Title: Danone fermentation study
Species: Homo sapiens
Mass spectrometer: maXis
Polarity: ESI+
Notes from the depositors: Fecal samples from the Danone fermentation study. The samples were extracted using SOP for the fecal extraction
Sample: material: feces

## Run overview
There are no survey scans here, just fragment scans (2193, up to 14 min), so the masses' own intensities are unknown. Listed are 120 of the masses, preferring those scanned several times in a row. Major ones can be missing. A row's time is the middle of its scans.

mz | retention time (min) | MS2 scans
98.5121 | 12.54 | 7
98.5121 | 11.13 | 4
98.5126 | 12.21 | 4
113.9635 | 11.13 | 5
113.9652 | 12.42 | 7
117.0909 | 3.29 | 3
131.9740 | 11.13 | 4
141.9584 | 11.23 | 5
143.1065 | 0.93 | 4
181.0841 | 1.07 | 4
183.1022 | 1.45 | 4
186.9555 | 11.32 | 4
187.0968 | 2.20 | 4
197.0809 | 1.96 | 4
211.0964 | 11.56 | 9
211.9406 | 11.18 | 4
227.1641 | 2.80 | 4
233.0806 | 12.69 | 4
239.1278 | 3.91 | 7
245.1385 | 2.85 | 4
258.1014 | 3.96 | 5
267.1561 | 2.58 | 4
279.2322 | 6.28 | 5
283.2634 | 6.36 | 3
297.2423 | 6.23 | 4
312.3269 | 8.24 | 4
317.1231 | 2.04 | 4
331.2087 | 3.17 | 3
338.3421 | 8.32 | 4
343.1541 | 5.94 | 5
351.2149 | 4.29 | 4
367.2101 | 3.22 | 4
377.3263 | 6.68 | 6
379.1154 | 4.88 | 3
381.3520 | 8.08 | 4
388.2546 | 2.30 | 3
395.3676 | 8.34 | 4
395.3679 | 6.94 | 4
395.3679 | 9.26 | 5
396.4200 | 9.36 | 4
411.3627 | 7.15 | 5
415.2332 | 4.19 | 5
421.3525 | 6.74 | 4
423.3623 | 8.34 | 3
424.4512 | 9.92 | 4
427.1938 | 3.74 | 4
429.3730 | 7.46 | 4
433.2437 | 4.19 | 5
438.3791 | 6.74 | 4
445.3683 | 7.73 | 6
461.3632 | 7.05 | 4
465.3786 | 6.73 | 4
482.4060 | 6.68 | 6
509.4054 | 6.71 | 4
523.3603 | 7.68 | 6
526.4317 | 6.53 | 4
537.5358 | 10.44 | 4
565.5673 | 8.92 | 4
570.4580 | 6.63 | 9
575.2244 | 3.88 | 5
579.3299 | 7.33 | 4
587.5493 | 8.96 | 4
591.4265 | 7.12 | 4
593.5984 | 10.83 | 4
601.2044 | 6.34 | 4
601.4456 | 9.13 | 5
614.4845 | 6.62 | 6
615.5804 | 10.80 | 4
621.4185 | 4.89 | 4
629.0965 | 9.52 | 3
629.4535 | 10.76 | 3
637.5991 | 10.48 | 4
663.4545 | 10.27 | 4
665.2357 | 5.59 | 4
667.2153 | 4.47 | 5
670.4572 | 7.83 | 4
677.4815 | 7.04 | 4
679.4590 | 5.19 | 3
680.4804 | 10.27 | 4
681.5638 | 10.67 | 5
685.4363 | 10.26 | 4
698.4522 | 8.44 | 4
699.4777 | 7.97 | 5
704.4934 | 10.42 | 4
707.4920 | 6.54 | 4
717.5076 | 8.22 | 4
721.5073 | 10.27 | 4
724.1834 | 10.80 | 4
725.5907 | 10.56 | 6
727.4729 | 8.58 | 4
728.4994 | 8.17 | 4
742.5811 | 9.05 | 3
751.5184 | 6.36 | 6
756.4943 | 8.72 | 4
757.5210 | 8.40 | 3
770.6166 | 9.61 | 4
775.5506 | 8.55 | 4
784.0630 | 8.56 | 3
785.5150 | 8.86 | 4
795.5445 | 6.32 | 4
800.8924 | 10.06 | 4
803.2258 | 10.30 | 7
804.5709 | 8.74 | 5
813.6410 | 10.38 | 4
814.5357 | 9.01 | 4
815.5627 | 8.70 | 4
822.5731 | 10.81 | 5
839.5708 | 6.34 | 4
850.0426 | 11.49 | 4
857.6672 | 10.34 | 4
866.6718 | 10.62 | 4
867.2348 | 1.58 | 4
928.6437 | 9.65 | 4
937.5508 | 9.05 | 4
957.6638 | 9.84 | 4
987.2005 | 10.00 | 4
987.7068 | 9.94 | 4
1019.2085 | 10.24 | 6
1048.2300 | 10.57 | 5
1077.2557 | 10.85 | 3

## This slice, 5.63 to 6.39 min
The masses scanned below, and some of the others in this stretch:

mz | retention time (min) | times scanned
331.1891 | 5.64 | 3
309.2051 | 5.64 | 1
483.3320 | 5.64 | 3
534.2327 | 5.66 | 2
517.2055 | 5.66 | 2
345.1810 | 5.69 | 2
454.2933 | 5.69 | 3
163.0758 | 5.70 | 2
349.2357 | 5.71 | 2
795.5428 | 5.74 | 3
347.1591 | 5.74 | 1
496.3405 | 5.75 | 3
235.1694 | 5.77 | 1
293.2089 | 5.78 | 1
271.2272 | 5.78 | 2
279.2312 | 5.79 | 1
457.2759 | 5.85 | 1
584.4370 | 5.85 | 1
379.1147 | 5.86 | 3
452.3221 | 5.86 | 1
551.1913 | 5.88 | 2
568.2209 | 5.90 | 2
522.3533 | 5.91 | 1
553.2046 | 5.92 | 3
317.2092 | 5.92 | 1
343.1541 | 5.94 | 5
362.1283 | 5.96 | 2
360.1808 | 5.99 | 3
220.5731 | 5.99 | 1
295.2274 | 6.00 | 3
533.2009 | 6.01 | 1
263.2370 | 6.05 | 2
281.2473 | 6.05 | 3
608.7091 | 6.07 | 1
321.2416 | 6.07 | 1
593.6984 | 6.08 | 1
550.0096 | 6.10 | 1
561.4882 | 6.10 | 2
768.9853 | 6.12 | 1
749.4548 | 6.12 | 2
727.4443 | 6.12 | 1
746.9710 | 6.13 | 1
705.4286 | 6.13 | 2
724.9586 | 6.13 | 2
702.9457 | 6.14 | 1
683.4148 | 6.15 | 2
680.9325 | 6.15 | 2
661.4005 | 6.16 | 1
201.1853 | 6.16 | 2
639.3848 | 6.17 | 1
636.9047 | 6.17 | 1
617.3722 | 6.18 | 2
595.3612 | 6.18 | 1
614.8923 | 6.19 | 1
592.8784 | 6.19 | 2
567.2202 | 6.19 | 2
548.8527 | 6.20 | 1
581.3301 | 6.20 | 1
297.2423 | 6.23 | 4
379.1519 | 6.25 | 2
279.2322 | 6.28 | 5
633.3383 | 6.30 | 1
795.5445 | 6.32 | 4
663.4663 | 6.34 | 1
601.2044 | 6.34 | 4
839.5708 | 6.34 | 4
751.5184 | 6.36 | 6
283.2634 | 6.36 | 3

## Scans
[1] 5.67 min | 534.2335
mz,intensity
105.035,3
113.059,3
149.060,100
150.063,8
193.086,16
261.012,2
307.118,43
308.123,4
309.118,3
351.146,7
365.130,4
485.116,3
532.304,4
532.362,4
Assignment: C27H36NO10+; most likely C27H32O10 as [M+NH4]+. No structure assigned. (p = 0.94). Class: Benzene and substituted derivatives.
Assigned peaks: 307.118 C16H19O6+; 193.086 C11H13O3+; 149.060 C9H9O2+
Structure candidates for C27H32O10 [M+NH4]+, most likely first: O=C(CCCC(=O)OCCOCCOC(=O)c1ccccc1)OCCOCCOC(=O)c1ccccc1 (in silico) 20%; none of these 80%

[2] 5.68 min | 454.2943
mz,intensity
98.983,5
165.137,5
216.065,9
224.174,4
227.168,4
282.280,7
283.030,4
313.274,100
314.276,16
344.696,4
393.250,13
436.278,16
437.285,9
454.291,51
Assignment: lysophosphatidylethanolamine; LPE 16:0; C21H44NO7P; [M+H]+.
Assigned peaks: 454.291 C21H45NO7P+ precursor; 313.274 C19H37O3+ loss of C2H8NO4P; 282.280 C18H36NO+ loss of C3H9O6P; 98.983 H4O4P+

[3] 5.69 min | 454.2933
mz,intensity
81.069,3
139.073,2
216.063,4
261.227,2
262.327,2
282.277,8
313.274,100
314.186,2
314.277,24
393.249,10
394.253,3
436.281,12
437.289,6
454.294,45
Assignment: [M+H]+ of LPE 16:0, C21H44NO7P (rule-based lipid annotation).
Assigned peaks: 454.294 C21H45NO7P+ precursor; 436.281 C21H43NO6P+ loss of H2O; 313.274 C19H37O3+ loss of C2H8NO4P; 216.063 C5H15NO6P+

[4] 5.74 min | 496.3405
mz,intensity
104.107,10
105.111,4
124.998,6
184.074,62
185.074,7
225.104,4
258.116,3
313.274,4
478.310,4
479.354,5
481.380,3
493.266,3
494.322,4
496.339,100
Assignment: Level 3: LPC 16:0 | C24H50NO7P | [M+H]+.
Assigned peaks: 496.339 C24H51NO7P+ precursor; 313.274 C19H37O3+ loss of C5H14NO4P; 184.074 C5H15NO4P+; 104.107 C5H14NO+

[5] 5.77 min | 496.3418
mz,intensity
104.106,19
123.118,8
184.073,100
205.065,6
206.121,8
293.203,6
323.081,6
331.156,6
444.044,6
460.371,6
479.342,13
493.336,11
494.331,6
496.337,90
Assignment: lysophosphatidylcholine; LPC 16:0; C24H50NO7P; [M+H]+.
Assigned peaks: 184.073 C5H15NO4P+; 104.106 C5H14NO+

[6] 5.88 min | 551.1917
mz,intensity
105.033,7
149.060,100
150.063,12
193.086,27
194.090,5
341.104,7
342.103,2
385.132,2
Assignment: C30H31O10+; most likely C30H30O10 as [M+H]+. No structure assigned. (p = 0.98). Class: Benzene and substituted derivatives.
Assigned peaks: 341.104 C19H17O6+; 193.086 C11H13O3+; 149.060 C9H9O2+; 105.033 C7H5O+
Structure candidates for C30H30O10 [M+H]+, most likely first: O=C(OCCOCCOC(=O)c1ccccc1C(=O)OCCOCCOC(=O)c1ccccc1)c1ccccc1 (in silico) 22%; none of these 78%

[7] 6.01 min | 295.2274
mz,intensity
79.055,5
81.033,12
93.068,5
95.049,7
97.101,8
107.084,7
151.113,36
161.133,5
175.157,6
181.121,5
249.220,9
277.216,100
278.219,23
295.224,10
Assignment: Composition C18H31O3+; not identified further. (p = 1.00).
Assigned peaks: 295.224 C18H31O3+ precursor; 277.216 C18H29O2+ loss of H2O; 249.220 C17H29O+ loss of CH2O2; 161.133 C12H17+ loss of C6H14O3; 151.113 C10H15O+ loss of C8H16O2; 97.101 C7H13+ loss of C11H18O3; 95.049 C6H7O+; 81.033 C5H5O+; 79.055 C6H7+

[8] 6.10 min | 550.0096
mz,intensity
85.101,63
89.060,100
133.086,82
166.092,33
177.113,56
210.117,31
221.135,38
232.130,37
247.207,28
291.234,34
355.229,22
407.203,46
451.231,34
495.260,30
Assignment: Fragments with one fitting formula: 89.060 C4H9O2+, 85.101 C6H13+.

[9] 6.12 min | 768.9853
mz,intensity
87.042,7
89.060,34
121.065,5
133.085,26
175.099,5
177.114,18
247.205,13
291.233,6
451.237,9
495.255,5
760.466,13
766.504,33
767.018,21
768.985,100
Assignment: Fragments with one fitting formula: 89.060 C4H9O2+.

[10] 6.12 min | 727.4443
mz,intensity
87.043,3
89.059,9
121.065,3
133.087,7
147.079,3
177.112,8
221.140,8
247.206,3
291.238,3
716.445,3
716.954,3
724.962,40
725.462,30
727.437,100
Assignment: Fragments with one fitting formula: 133.087 C6H13O3+, 89.059 C4H9O2+.

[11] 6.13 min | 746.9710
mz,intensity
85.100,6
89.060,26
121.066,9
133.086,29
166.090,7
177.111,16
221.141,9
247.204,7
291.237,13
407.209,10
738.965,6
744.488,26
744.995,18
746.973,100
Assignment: Fragments with one fitting formula: 133.086 C6H13O3+, 89.060 C4H9O2+.

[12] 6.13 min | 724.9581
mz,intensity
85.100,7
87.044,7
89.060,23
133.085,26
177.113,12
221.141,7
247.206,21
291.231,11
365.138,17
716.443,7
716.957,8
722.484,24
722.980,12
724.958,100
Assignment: Fragments with one fitting formula: 89.060 C4H9O2+, 87.044 C4H7O2+.

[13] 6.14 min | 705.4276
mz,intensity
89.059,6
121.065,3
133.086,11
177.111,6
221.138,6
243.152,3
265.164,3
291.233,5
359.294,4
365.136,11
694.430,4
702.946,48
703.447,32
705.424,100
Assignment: Fragments with one fitting formula: 133.086 C6H13O3+, 121.065 C8H9O+, 89.059 C4H9O2+.

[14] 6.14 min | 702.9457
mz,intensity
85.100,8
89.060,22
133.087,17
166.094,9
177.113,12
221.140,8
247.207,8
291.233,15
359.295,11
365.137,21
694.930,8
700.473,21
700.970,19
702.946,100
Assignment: Fragments with one fitting formula: 133.087 C6H13O3+, 89.060 C4H9O2+, 85.100 C6H13+.

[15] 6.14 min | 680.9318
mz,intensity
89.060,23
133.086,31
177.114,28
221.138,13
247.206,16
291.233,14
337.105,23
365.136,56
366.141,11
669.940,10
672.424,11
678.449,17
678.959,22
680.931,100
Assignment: Fragments with one fitting formula: 89.060 C4H9O2+.

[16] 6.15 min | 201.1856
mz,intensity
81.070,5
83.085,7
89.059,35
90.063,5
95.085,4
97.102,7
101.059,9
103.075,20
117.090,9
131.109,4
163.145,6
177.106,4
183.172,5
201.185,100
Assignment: [M+H]+ of C12H24O2; a weak lead is Dodecanoic acid, CCCCCCCCCCCC(=O)O or something close to it. (p = 0.51). Class: Fatty Acyls. A better scan would help confirm this.
Assigned peaks: 201.185 C12H25O2+ precursor; 103.075 C5H11O2+ loss of C7H14; 101.059 C5H9O2+ loss of C7H16; 95.085 C7H11+; 83.085 C6H11+ loss of C6H14O2; 81.070 C6H9+

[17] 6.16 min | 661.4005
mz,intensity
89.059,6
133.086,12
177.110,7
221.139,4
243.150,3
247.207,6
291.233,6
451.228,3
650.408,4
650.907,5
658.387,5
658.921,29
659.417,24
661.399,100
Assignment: Best ion formula, uncertain: C30H61O15+.

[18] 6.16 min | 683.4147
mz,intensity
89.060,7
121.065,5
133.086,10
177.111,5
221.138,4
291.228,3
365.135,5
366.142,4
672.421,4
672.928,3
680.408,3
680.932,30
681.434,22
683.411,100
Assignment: Fragments with one fitting formula: 133.086 C6H13O3+, 89.060 C4H9O2+.

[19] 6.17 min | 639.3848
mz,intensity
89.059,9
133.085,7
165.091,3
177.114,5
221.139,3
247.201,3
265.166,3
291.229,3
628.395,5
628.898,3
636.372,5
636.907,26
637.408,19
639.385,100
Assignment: Fragments with one fitting formula: 89.059 C4H9O2+.

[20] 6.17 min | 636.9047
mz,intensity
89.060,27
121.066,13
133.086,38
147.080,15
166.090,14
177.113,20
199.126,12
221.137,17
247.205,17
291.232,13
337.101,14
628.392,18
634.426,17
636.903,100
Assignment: Fragments with one fitting formula: 133.086 C6H13O3+, 89.060 C4H9O2+.

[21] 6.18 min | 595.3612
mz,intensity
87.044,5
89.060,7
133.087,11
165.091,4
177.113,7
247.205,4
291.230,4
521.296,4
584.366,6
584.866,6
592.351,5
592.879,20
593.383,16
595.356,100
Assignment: Fragments with one fitting formula: 133.087 C6H13O3+, 89.060 C4H9O2+, 87.044 C4H7O2+.

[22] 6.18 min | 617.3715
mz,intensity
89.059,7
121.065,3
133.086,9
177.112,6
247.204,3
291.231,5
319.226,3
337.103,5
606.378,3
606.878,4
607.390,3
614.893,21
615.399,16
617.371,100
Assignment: Fragments with one fitting formula: 133.086 C6H13O3+, 89.059 C4H9O2+.

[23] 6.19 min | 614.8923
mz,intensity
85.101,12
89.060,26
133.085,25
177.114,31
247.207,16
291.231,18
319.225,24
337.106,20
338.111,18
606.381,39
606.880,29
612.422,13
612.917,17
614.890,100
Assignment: Fragments with one fitting formula: 89.060 C4H9O2+, 85.101 C6H13+.

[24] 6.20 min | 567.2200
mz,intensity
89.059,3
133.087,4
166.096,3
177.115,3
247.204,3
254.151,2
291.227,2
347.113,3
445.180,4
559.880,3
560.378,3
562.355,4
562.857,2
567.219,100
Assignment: Best ion formula, uncertain: C29H36NaO10+. A better scan would help confirm this.

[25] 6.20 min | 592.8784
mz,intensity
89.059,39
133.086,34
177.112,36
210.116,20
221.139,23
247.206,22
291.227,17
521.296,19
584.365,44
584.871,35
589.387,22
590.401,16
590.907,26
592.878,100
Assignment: Fragments with one fitting formula: 133.086 C6H13O3+, 89.059 C4H9O2+.

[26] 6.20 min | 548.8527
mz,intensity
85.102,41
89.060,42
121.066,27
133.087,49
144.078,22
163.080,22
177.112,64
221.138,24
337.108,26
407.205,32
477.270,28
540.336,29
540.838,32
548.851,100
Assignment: Fragments with one fitting formula: 133.087 C6H13O3+, 121.066 C8H9O+, 89.060 C4H9O2+, 85.102 C6H13+.

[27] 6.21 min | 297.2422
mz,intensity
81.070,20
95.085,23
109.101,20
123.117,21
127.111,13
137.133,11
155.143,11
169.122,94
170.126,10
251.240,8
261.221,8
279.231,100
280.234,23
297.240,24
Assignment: Composition C18H33O3+; not identified further. (p = 1.00).
Assigned peaks: 297.240 C18H33O3+ precursor; 279.231 C18H31O2+ loss of H2O; 261.221 C18H29O+ loss of 2 H2O; 169.122 C10H17O2+ loss of C8H16O; 155.143 C10H19O+ loss of C8H14O2; 137.133 C10H17+ loss of C8H16O3; 127.111 C8H15O+ loss of C10H18O2; 123.117 C9H15+ loss of C9H18O3; 109.101 C8H13+ loss of C10H20O3; 95.085 C7H11+; 81.070 C6H9+

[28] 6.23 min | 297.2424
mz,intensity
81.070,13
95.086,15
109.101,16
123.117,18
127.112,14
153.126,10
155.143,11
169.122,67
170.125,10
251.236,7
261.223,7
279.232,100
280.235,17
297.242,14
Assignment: Composition C18H33O3+; not identified further. (p = 1.00).
Assigned peaks: 297.242 C18H33O3+ precursor; 279.232 C18H31O2+ loss of H2O; 251.236 C17H31O+ loss of CH2O2; 169.122 C10H17O2+ loss of C8H16O; 155.143 C10H19O+ loss of C8H14O2; 153.126 C10H17O+ loss of C8H16O2; 127.112 C8H15O+ loss of C10H18O2; 123.117 C9H15+ loss of C9H18O3; 109.101 C8H13+ loss of C10H20O3; 95.086 C7H11+; 81.070 C6H9+

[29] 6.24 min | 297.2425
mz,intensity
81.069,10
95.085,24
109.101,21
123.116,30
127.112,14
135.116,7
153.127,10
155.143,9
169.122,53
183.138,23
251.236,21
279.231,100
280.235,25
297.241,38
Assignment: Composition C18H33O3+; not identified further. (p = 1.00).
Assigned peaks: 297.241 C18H33O3+ precursor; 279.231 C18H31O2+ loss of H2O; 251.236 C17H31O+ loss of CH2O2; 183.138 C11H19O2+ loss of C7H14O; 169.122 C10H17O2+ loss of C8H16O; 155.143 C10H19O+ loss of C8H14O2; 153.127 C10H17O+ loss of C8H16O2; 135.116 C10H15+ loss of C8H18O3; 127.112 C8H15O+ loss of C10H18O2; 123.116 C9H15+ loss of C9H18O3; 109.101 C8H13+ loss of C10H20O3; 95.085 C7H11+; 81.069 C6H9+

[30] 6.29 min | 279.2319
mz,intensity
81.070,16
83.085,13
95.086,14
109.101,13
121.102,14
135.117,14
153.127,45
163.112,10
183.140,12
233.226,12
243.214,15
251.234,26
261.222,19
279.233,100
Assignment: Composition C18H31O2+; not identified further. (p = 1.00).
Assigned peaks: 279.233 C18H31O2+ precursor; 261.222 C18H29O+ loss of H2O; 233.226 C17H29+ loss of CH2O2; 163.112 C11H15O+ loss of C7H16O; 153.127 C10H17O+ loss of C8H14O; 135.117 C10H15+ loss of C8H16O2; 121.102 C9H13+ loss of C9H18O2; 109.101 C8H13+ loss of C10H18O2; 95.086 C7H11+ loss of C11H20O2; 83.085 C6H11+ loss of C12H20O2; 81.070 C6H9+ loss of C12H22O2

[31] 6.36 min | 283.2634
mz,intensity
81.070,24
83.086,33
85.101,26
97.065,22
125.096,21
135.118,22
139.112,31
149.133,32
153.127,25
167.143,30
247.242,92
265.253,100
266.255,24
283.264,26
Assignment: Composition C18H35O2+; not identified further. (p = 1.00).
Assigned peaks: 283.264 C18H35O2+ precursor; 265.253 C18H33O+ loss of H2O; 247.242 C18H31+ loss of 2 H2O; 167.143 C11H19O+ loss of C7H16O; 153.127 C10H17O+ loss of C8H18O; 149.133 C11H17+; 139.112 C9H15O+ loss of C9H20O; 135.118 C10H15+; 125.096 C8H13O+ loss of C10H22O; 97.065 C6H9O+ loss of C12H26O; 85.101 C6H13+ loss of C12H22O2; 83.086 C6H11+; 81.070 C6H9+

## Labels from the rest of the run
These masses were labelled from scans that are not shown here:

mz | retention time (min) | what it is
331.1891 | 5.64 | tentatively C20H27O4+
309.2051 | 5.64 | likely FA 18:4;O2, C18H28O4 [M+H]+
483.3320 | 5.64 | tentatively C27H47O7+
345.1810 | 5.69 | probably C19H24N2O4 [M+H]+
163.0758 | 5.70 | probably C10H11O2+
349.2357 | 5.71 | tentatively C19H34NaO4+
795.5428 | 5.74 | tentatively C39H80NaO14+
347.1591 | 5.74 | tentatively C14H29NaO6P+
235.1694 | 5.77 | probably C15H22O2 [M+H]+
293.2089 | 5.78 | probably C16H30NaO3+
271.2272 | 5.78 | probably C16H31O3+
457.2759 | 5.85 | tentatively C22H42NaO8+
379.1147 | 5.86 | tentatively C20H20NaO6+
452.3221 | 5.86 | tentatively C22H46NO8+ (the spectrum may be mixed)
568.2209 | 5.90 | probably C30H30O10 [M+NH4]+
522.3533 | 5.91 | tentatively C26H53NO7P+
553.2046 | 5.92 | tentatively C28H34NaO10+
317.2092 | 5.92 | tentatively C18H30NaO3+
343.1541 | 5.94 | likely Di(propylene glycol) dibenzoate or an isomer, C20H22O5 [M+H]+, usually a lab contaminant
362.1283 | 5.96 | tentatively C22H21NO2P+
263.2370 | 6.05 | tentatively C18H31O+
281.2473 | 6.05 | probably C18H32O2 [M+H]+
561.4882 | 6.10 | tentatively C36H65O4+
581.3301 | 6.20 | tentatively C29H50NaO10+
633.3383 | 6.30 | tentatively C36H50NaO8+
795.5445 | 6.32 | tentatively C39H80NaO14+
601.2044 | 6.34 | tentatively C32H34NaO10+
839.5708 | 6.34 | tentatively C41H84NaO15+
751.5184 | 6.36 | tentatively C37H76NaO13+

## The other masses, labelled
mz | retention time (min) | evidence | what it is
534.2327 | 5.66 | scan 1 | probably C27H32O10 [M+NH4]+
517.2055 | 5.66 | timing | probably [M+H]+ of the molecule that gives 534.2327 (C27H32O10)
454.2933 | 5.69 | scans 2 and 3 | LPE 16:0, C21H44NO7P [M+H]+
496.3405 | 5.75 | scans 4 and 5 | LPC 16:0, C24H50NO7P [M+H]+
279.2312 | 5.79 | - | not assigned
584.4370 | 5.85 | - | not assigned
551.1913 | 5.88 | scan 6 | probably C30H30O10 [M+H]+
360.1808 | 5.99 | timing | probably [M+NH4]+ of the molecule that gives 343.1541 (likely Di(propylene glycol) dibenzoate or an isomer), usually a lab contaminant
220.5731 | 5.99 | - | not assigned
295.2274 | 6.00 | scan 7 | C18H31O3+
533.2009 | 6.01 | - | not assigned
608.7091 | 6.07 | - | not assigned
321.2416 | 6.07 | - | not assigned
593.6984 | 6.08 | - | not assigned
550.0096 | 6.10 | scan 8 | not assigned
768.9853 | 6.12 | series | likely an ethoxylated polymer, in a series with steps of C2H4O
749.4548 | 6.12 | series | likely an ethoxylated polymer, in a series with steps of C2H4O
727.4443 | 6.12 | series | likely an ethoxylated polymer, in a series with steps of C2H4O
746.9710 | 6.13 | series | likely an ethoxylated polymer, in a series with steps of C2H4O
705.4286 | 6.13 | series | likely an ethoxylated polymer, in a series with steps of C2H4O
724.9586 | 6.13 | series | likely an ethoxylated polymer, in a series with steps of C2H4O
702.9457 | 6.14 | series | likely an ethoxylated polymer, in a series with steps of C2H4O
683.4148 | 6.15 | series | likely an ethoxylated polymer, in a series with steps of C2H4O
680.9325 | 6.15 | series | likely an ethoxylated polymer, in a series with steps of C2H4O
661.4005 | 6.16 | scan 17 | tentatively C30H61O15+, in a PEG-type series, so probably a contaminant
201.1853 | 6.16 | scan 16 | tentatively Dodecanoic acid or an isomer, C12H24O2 [M+H]+
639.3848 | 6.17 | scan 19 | not assigned
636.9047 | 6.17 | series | likely an ethoxylated polymer, in a series with steps of C2H4O
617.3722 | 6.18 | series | likely an ethoxylated polymer, in a series with steps of C2H4O
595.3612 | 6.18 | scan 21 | not assigned
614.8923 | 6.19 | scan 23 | not assigned
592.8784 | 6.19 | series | likely an ethoxylated polymer, in a series with steps of C2H4O
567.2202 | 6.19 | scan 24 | tentatively C29H36NaO10+
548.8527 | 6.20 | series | likely an ethoxylated polymer, in a series with steps of C2H4O
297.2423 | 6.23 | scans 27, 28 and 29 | C18H33O3+
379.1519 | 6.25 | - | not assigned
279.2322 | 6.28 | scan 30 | C18H31O2+
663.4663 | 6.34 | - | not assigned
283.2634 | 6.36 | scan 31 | C18H35O2+

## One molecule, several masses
- At 5.66 min, 2 masses probably come from one molecule, C27H32O10: 534.2327 [M+NH4]+ and 517.2055 [M+H]+.
- At 5.94 min, 2 masses probably come from one molecule, likely Di(propylene glycol) dibenzoate or an isomer (C20H22O5), usually a lab contaminant: 343.1541 [M+H]+ and 360.1808 [M+NH4]+.